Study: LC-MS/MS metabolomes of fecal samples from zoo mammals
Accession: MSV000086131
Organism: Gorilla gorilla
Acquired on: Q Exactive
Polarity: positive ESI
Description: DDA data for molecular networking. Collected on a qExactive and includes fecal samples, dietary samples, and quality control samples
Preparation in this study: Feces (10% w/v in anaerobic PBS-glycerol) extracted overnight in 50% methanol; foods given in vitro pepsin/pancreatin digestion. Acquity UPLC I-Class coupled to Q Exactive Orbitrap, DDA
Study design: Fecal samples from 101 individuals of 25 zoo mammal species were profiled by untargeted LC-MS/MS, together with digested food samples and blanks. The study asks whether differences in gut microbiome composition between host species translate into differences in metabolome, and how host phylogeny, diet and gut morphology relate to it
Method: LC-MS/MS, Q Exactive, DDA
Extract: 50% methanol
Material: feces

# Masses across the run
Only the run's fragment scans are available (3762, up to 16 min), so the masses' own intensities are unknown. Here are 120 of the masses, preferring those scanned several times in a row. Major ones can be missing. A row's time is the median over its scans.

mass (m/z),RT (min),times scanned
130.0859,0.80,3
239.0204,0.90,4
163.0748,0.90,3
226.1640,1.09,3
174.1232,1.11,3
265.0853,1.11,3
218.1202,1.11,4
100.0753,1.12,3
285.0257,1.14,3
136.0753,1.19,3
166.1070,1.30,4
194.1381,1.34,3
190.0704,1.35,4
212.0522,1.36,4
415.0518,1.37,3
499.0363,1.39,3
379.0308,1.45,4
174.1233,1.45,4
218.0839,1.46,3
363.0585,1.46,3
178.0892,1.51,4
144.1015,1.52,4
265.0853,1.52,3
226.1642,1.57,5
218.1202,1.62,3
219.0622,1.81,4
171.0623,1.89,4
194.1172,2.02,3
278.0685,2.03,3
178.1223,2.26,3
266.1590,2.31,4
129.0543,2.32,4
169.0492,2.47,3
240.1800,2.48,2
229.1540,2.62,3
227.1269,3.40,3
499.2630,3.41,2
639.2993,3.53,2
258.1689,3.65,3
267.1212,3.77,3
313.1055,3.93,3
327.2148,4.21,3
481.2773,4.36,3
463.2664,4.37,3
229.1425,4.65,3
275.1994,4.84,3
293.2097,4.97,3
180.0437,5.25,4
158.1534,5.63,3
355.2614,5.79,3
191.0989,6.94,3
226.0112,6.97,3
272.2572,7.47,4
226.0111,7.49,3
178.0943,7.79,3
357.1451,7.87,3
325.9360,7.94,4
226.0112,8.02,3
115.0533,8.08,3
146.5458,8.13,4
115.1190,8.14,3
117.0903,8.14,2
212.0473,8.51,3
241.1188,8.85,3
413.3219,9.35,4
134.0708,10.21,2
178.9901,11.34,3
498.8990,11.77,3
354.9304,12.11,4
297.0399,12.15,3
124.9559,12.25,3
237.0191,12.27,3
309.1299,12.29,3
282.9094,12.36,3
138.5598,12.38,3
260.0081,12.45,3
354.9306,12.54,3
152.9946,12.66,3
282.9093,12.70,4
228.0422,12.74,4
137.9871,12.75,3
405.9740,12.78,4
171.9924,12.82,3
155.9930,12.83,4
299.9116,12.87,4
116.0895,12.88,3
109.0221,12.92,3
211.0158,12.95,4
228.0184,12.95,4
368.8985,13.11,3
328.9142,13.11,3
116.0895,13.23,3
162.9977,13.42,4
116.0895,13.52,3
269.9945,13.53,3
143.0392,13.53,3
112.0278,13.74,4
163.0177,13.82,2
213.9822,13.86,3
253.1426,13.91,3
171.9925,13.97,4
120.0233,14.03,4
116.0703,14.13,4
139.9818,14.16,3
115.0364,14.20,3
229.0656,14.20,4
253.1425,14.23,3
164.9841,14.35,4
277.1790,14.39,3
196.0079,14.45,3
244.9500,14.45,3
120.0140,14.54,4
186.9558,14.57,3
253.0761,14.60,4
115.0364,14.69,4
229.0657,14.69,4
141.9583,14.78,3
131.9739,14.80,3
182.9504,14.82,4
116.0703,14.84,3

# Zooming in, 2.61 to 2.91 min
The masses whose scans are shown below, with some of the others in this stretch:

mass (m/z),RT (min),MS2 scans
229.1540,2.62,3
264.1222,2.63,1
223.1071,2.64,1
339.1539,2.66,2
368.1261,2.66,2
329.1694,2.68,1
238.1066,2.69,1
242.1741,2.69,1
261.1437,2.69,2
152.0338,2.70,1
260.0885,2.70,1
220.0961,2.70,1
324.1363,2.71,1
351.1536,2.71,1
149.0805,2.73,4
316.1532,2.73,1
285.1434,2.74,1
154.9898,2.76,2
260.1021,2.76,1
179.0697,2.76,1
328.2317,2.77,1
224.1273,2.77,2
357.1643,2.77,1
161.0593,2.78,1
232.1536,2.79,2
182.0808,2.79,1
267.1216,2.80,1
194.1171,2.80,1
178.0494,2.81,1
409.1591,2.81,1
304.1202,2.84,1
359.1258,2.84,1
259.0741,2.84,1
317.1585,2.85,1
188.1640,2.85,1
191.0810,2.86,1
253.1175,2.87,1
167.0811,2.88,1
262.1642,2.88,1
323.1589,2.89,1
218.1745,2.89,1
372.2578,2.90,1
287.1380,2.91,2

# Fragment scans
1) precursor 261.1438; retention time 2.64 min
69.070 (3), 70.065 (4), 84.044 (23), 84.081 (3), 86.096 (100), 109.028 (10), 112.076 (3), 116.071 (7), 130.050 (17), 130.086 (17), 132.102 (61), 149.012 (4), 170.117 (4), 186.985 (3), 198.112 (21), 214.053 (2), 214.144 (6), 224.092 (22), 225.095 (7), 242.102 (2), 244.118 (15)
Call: Formula C11H20N2O5, ion [M+H]+. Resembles gamma-Glutamylleucine (CC(C)CC(N=C(O)CCC(N)C(=O)O)C(=O)O) but not peak for peak; possibly an isomer. Compound class: Organic acids and derivatives / Carboxylic acids and derivatives.
Fragment ions:
- 244.118 = C11H18NO5+ (loss of NH3)
- 198.112 = C10H16NO3+ (loss of CH5NO2)
- 170.117 = C9H16NO2+ (loss of C2H5NO3)
- 132.102 = C6H14NO2+
- 130.050 = C5H8NO3+
- 86.096 = C5H12N+
- 84.044 = C4H6NO+

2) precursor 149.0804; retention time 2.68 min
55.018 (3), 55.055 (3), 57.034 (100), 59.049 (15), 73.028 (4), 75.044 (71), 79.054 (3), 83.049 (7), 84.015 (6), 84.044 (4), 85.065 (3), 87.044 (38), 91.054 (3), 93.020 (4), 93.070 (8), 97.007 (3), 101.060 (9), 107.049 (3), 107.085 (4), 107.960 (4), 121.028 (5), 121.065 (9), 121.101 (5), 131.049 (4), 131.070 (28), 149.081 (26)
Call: Composition C6H13O4+; not identified further. Confidence 0.99.
Fragment ions:
- 149.081 = C6H13O4+ precursor
- 131.070 = C6H11O3+ (loss of H2O)
- 101.060 = C5H9O2+ (loss of CH4O2)
- 87.044 = C4H7O2+ (loss of C2H6O2)
- 83.049 = C5H7O+
- 75.044 = C3H7O2+ (loss of C3H6O2)
- 73.028 = C3H5O2+ (loss of C3H8O2)
- 59.049 = C3H7O+ (loss of C3H6O3)
- 57.034 = C3H5O+ (loss of C3H8O3)

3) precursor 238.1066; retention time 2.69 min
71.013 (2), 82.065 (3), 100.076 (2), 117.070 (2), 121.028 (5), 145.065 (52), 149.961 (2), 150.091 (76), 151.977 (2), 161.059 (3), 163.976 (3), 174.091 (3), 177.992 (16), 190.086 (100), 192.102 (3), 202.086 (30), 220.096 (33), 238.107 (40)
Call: Likely formula C12H15NO4 ([M+H]+, ion C12H16NO4+). Confidence 0.86.
Fragment ions:
- 238.107 = C12H16NO4+ precursor
- 220.096 = C12H14NO3+ (loss of H2O)
- 202.086 = C12H12NO2+ (loss of 2 H2O)
- 190.086 = C11H12NO2+ (loss of CH4O2)
- 150.091 = C9H12NO+ (loss of C3H4O3)
- 145.065 = C10H9O+ (loss of C2H7NO3)
- 121.028 = C7H5O2+

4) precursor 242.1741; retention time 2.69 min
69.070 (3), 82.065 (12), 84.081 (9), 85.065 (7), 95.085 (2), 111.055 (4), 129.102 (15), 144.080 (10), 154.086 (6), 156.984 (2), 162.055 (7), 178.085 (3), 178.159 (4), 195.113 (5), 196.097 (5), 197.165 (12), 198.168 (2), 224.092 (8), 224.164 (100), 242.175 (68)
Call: Likely formula C13H23NO3 ([M+H]+, ion C13H24NO3+). Confidence 0.89.
Fragment ions:
- 242.175 = C13H24NO3+ precursor
- 224.164 = C13H22NO2+ (loss of H2O)
- 154.086 = C8H12NO2+ (loss of C5H12O)
- 144.080 = C10H10N+
- 85.065 = C5H9O+
- 84.081 = C5H10N+
- 82.065 = C5H8N+

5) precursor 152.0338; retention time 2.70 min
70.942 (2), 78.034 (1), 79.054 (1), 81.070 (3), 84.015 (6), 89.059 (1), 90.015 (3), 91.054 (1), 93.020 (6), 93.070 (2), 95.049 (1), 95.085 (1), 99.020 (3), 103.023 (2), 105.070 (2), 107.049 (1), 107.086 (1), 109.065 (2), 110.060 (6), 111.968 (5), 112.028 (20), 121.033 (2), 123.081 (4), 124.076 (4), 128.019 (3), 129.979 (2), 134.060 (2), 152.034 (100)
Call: Small ions: 89.059 C4H9O2+.

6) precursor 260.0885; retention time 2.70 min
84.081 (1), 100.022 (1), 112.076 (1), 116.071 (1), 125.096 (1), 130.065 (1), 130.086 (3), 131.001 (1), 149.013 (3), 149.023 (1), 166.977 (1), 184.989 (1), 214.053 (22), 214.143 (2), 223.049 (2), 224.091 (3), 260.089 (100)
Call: Appears at about the same time as scan 3, and together they fit one molecule, C12H15NO4, as [M+H]+ there and [M+Na]+ here. The ion is then C12H15NNaO4+.

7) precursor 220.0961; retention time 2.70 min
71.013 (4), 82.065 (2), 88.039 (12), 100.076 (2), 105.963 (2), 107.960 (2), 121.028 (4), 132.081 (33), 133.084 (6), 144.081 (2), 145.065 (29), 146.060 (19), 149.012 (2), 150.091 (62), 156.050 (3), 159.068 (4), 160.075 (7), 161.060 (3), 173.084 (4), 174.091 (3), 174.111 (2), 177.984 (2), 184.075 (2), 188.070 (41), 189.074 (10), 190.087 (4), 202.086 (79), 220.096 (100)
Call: Appears at about the same time as scan 3, and together they fit one molecule, C12H15NO4, as [M+H]+ there and [M+H-H2O]+ here. That would make the ion C12H14NO3+.
Fragment ions:
- 220.096 = C12H14NO3+ precursor
- 202.086 = C12H12NO2+ (loss of H2O)
- 190.087 = C11H12NO2+ (loss of CH2O)
- 188.070 = C11H10NO2+ (loss of CH4O)
- 174.091 = C11H12NO+ (loss of CH2O2)
- 160.075 = C10H10NO+ (loss of C2H4O2)
- 150.091 = C9H12NO+ (loss of C3H2O2)
- 146.060 = C9H8NO+ (loss of C3H6O2)
- 145.065 = C10H9O+ (loss of C2H5NO2)
- 132.081 = C9H10N+ (loss of C3H4O3)
- 121.028 = C7H5O2+ (loss of C5H9NO)
- 88.039 = C3H6NO2+
- 71.013 = C3H3O2+

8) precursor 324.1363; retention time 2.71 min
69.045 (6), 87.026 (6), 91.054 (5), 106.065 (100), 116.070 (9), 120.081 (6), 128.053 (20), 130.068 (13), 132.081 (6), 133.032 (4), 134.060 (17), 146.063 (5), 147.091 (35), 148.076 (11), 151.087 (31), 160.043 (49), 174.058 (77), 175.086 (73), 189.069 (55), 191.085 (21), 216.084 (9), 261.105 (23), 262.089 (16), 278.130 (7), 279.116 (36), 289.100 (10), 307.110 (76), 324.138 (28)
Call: [M+H]+ of C15H21N3O3S, probably CC1(C)SC(CNC(=O)C(N)c2ccccc2)NC1C(=O)O. Confidence 0.71. Likely class: Carboxylic acids and derivatives.
Ranked candidates for C15H21N3O3S [M+H]+:
- CC1(C)SC(CNC(=O)C(N)c2ccccc2)NC1C(=O)O: 71%
- something else: 29%
Fragment ions:
- 324.138 = C15H22N3O3S+ precursor
- 307.110 = C15H19N2O3S+ (loss of NH3)
- 289.100 = C15H17N2O2S+ (loss of H2O + NH3)
- 279.116 = C14H19N2O2S+ (loss of CH3NO)
- 262.089 = C14H16NO2S+ (loss of CH6N2O)
- 261.105 = C14H17N2OS+ (loss of CH5NO2)
- 216.084 = C13H14NS+
- 191.085 = C7H15N2O2S+
- 189.069 = C7H13N2O2S+
- 175.086 = C10H11N2O+
- 174.058 = C7H12NO2S+
- 160.043 = C6H10NO2S+
- 151.087 = C8H11N2O+
- 148.076 = C9H10NO+
- 147.091 = C9H11N2+
- 146.063 = C6H12NOS+
- 134.060 = C8H8NO+
- 133.032 = C5H9O2S+
- 132.081 = C9H10N+
- 130.068 = C6H12NS+
- 128.053 = C6H10NS+
- 120.081 = C8H10N+
- 116.070 = C5H10NO2+
- 106.065 = C7H8N+
- 91.054 = C7H7+ benzyl/tropylium
- 87.026 = C4H7S+
- 69.045 = C3H5N2+

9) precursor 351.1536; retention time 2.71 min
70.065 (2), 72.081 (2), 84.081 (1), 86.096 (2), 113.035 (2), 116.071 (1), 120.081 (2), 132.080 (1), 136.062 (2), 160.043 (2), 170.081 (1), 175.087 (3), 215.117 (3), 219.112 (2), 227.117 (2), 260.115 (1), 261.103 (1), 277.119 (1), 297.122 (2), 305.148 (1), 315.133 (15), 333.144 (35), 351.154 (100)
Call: Composition C17H23N2O6+; not identified further. Confidence 0.90.
Fragment ions:
- 351.154 = C17H23N2O6+ precursor
- 333.144 = C17H21N2O5+ (loss of H2O)
- 315.133 = C17H19N2O4+ (loss of 2 H2O)
- 297.122 = C17H17N2O3+ (loss of 3 H2O)
- 227.117 = C14H15N2O+
- 219.112 = C12H15N2O2+
- 215.117 = C13H15N2O+
- 175.087 = C10H11N2O+
- 120.081 = C8H10N+
- 113.035 = C4H5N2O2+
- 86.096 = C5H12N+
- 72.081 = C4H10N+
- 70.065 = C4H8N+

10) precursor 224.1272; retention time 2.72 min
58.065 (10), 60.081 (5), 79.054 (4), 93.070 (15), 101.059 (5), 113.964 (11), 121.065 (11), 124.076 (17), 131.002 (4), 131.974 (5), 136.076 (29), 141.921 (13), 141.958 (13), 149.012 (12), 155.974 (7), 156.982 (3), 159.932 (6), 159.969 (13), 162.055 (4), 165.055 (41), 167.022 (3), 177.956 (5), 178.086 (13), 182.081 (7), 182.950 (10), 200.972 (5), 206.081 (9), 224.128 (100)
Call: Composition C12H18NO3+; not identified further. Confidence 1.00.
Fragment ions:
- 224.128 = C12H18NO3+ precursor
- 182.081 = C9H12NO3+ (loss of C3H6)
- 178.086 = C10H12NO2+ (loss of C2H6O)
- 165.055 = C9H9O3+ (loss of C3H9N)
- 162.055 = C9H8NO2+
- 136.076 = C8H10NO+ (loss of C4H8O2)
- 124.076 = C7H10NO+
- 121.065 = C8H9O+
- 101.059 = C5H9O2+
- 93.070 = C7H9+
- 79.054 = C6H7+
- 60.081 = C3H10N+
- 58.065 = C3H8N+

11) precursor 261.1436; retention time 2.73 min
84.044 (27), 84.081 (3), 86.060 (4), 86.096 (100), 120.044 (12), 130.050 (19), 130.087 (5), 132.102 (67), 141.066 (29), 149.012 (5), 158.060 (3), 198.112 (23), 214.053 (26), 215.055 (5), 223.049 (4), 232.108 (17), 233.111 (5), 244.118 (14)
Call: [M+H]+ of C11H20N2O5. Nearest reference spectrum gamma-Glutamylleucine, OC(=O)C(N)CCC(O)=NC(CC(C)C)C(=O)O; the fit is partial, so an isomer is as likely. Class: Carboxylic acids and derivatives.
Fragment ions:
- 244.118 = C11H18NO5+ (loss of NH3)
- 198.112 = C10H16NO3+ (loss of CH5NO2)
- 132.102 = C6H14NO2+
- 130.050 = C5H8NO3+
- 86.096 = C5H12N+
- 86.060 = C4H8NO+
- 84.044 = C4H6NO+

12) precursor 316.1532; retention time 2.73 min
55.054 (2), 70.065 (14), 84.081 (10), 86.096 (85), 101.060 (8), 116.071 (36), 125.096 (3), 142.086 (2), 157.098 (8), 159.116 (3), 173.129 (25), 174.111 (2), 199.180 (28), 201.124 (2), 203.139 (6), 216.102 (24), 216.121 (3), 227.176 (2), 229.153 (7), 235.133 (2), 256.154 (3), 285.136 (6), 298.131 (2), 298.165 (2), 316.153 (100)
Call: Composition C18H22NO4+; not identified further. A better scan would help confirm this. Confidence 0.92.
Fragment ions:
- 316.153 = C18H22NO4+ precursor
- 216.102 = C13H14NO2+
- 116.071 = C5H10NO2+
- 101.060 = C5H9O2+
- 86.096 = C5H12N+
- 84.081 = C5H10N+
- 70.065 = C4H8N+

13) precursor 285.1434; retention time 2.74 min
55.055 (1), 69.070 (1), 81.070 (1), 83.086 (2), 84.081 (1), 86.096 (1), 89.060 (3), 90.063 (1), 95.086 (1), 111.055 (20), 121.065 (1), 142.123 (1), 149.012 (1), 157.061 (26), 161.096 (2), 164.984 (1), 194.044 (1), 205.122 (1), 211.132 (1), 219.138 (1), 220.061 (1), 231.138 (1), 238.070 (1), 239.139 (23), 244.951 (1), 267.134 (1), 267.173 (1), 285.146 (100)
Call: Ion formula probably C13H21N2O5+. Confidence 0.89.
Fragment ions:
- 285.146 = C13H21N2O5+ precursor
- 239.139 = C12H19N2O3+ (loss of CH2O2)
- 211.132 = C12H19O3+ (loss of CH2N2O2)
- 161.096 = C11H13O+
- 157.061 = C6H9N2O3+
- 111.055 = C5H7N2O+
- 95.086 = C7H11+
- 89.060 = C4H9O2+
- 84.081 = C5H10N+
- 83.086 = C6H11+
- 81.070 = C6H9+
- 69.070 = C5H9+

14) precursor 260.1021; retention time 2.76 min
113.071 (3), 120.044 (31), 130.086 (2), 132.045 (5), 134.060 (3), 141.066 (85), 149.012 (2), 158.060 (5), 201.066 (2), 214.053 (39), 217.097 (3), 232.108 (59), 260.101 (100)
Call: Neutral losses: CO to 232.108. Small ions: 141.066 C6H9N2O2+.

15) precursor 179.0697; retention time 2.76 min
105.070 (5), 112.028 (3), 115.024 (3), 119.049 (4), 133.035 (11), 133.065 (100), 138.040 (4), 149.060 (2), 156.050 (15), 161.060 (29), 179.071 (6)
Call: Likely formula C10H10O3 ([M+H]+, ion C10H11O3+). Confidence 0.91.
Fragment ions:
- 179.071 = C10H11O3+ precursor
- 161.060 = C10H9O2+ (loss of H2O)
- 133.065 = C9H9O+ (loss of CH2O2)
- 105.070 = C8H9+ (loss of C2H2O3)

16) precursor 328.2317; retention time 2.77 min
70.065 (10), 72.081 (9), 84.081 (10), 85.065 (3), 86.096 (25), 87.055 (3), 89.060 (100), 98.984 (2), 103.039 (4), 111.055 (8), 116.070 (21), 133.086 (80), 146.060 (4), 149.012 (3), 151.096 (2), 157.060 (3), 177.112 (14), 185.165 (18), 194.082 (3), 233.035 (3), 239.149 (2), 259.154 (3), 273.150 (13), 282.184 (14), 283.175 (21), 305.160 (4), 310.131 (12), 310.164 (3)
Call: Composition C14H34NO7+; not identified further. Confidence 0.95. Likely class: Organooxygen compounds. A better scan would help confirm this.
Fragment ions:
- 283.175 = C12H27O7+ (loss of C2H7N)
- 177.112 = C8H17O4+
- 133.086 = C6H13O3+
- 103.039 = C4H7O3+
- 89.060 = C4H9O2+

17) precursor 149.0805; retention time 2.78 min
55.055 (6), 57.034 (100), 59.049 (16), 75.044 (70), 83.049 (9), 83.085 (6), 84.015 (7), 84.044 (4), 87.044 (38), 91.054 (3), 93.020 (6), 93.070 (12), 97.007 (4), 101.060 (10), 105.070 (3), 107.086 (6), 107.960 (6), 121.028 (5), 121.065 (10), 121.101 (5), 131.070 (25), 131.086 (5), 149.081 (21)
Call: Composition C6H13O4+; not identified further. Confidence 0.99.
Fragment ions:
- 149.081 = C6H13O4+ precursor
- 131.070 = C6H11O3+ (loss of H2O)
- 101.060 = C5H9O2+ (loss of CH4O2)
- 87.044 = C4H7O2+ (loss of C2H6O2)
- 83.049 = C5H7O+
- 75.044 = C3H7O2+ (loss of C3H6O2)
- 59.049 = C3H7O+ (loss of C3H6O3)
- 57.034 = C3H5O+ (loss of C3H8O3)
- 55.055 = C4H7+ (loss of C2H6O4)

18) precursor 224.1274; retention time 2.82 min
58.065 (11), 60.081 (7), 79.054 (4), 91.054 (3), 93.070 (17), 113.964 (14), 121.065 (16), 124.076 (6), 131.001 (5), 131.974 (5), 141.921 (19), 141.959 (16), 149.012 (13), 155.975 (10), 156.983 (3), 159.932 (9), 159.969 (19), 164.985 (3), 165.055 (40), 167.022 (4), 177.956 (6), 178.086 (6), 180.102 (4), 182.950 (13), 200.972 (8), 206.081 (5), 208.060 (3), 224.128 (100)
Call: Composition C12H18NO3+; not identified further.

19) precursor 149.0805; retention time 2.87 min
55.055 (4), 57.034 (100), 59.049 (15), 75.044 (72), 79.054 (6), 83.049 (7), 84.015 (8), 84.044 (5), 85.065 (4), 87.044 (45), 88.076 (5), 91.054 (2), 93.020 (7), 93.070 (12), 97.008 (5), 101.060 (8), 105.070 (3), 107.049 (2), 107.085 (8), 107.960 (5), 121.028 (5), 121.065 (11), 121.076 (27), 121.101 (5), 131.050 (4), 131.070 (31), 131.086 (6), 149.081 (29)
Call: Composition C6H13O4+; not identified further. Confidence 0.99.
Fragment ions:
- 149.081 = C6H13O4+ precursor
- 131.070 = C6H11O3+ (loss of H2O)
- 101.060 = C5H9O2+ (loss of CH4O2)
- 87.044 = C4H7O2+ (loss of C2H6O2)
- 83.049 = C5H7O+
- 75.044 = C3H7O2+ (loss of C3H6O2)
- 59.049 = C3H7O+ (loss of C3H6O3)
- 57.034 = C3H5O+ (loss of C3H8O3)
- 55.055 = C4H7+ (loss of C2H6O4)

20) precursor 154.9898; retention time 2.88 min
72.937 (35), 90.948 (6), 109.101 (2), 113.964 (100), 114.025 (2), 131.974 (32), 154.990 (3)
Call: Likely inorganic or metal-containing ion. Confidence 0.80.

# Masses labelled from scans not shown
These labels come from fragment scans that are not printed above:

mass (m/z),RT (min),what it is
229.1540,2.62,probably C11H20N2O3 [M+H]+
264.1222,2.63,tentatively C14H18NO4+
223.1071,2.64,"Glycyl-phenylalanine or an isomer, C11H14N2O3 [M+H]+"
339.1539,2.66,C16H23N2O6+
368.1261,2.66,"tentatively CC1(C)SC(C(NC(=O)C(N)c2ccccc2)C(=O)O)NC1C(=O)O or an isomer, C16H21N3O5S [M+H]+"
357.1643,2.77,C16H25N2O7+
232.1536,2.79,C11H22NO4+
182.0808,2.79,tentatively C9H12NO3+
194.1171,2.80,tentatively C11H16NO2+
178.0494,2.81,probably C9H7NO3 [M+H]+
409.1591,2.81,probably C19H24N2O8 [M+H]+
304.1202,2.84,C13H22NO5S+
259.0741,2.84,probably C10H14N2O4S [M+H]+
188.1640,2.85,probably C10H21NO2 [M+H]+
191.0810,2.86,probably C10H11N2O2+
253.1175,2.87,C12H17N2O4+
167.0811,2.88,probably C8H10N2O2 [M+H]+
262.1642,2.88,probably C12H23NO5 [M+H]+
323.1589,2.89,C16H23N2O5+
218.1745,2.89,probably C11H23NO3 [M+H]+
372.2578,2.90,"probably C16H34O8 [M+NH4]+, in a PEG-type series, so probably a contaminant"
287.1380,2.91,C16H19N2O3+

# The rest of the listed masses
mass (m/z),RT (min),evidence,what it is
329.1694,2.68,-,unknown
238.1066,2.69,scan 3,probably C12H15NO4 [M+H]+
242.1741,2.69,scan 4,probably C13H23NO3 [M+H]+
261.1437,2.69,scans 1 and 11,"tentatively gamma-Glutamylleucine or an isomer, C11H20N2O5 [M+H]+"
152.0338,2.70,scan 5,unknown
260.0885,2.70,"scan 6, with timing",probably [M+Na]+ of the molecule that gives 238.1066 (C12H15NO4)
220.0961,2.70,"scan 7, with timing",probably [M+H-H2O]+ of the molecule that gives 238.1066 (C12H15NO4)
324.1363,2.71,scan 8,"likely CC1(C)SC(CNC(=O)C(N)c2ccccc2)NC1C(=O)O, C15H21N3O3S [M+H]+"
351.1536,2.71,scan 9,C17H23N2O6+
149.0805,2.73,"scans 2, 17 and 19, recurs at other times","C6H13O4+ (perhaps background, or a peak's tail)"
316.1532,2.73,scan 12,probably C18H22NO4+
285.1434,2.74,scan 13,tentatively C13H21N2O5+
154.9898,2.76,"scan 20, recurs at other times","probably an inorganic or metal-containing ion (perhaps background, or a peak's tail)"
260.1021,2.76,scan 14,unknown
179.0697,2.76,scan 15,probably C10H10O3 [M+H]+
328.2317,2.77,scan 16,"probably C14H34NO7+, in a PEG-type series, so probably a contaminant"
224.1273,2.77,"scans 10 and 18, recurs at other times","C12H18NO3+ (perhaps background, or a peak's tail)"
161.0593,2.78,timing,probably [M+H-H2O]+ of the molecule that gives 179.0697 (C10H10O3)
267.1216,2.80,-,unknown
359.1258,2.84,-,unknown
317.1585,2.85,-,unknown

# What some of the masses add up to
- At 2.69 min, 3 masses probably come from one molecule, C12H15NO4: 238.1066 [M+H]+, 260.0885 [M+Na]+ and 220.0961 [M+H-H2O]+.
- At 2.76 min, 2 masses probably come from one molecule, C10H10O3: 179.0697 [M+H]+ and 161.0593 [M+H-H2O]+.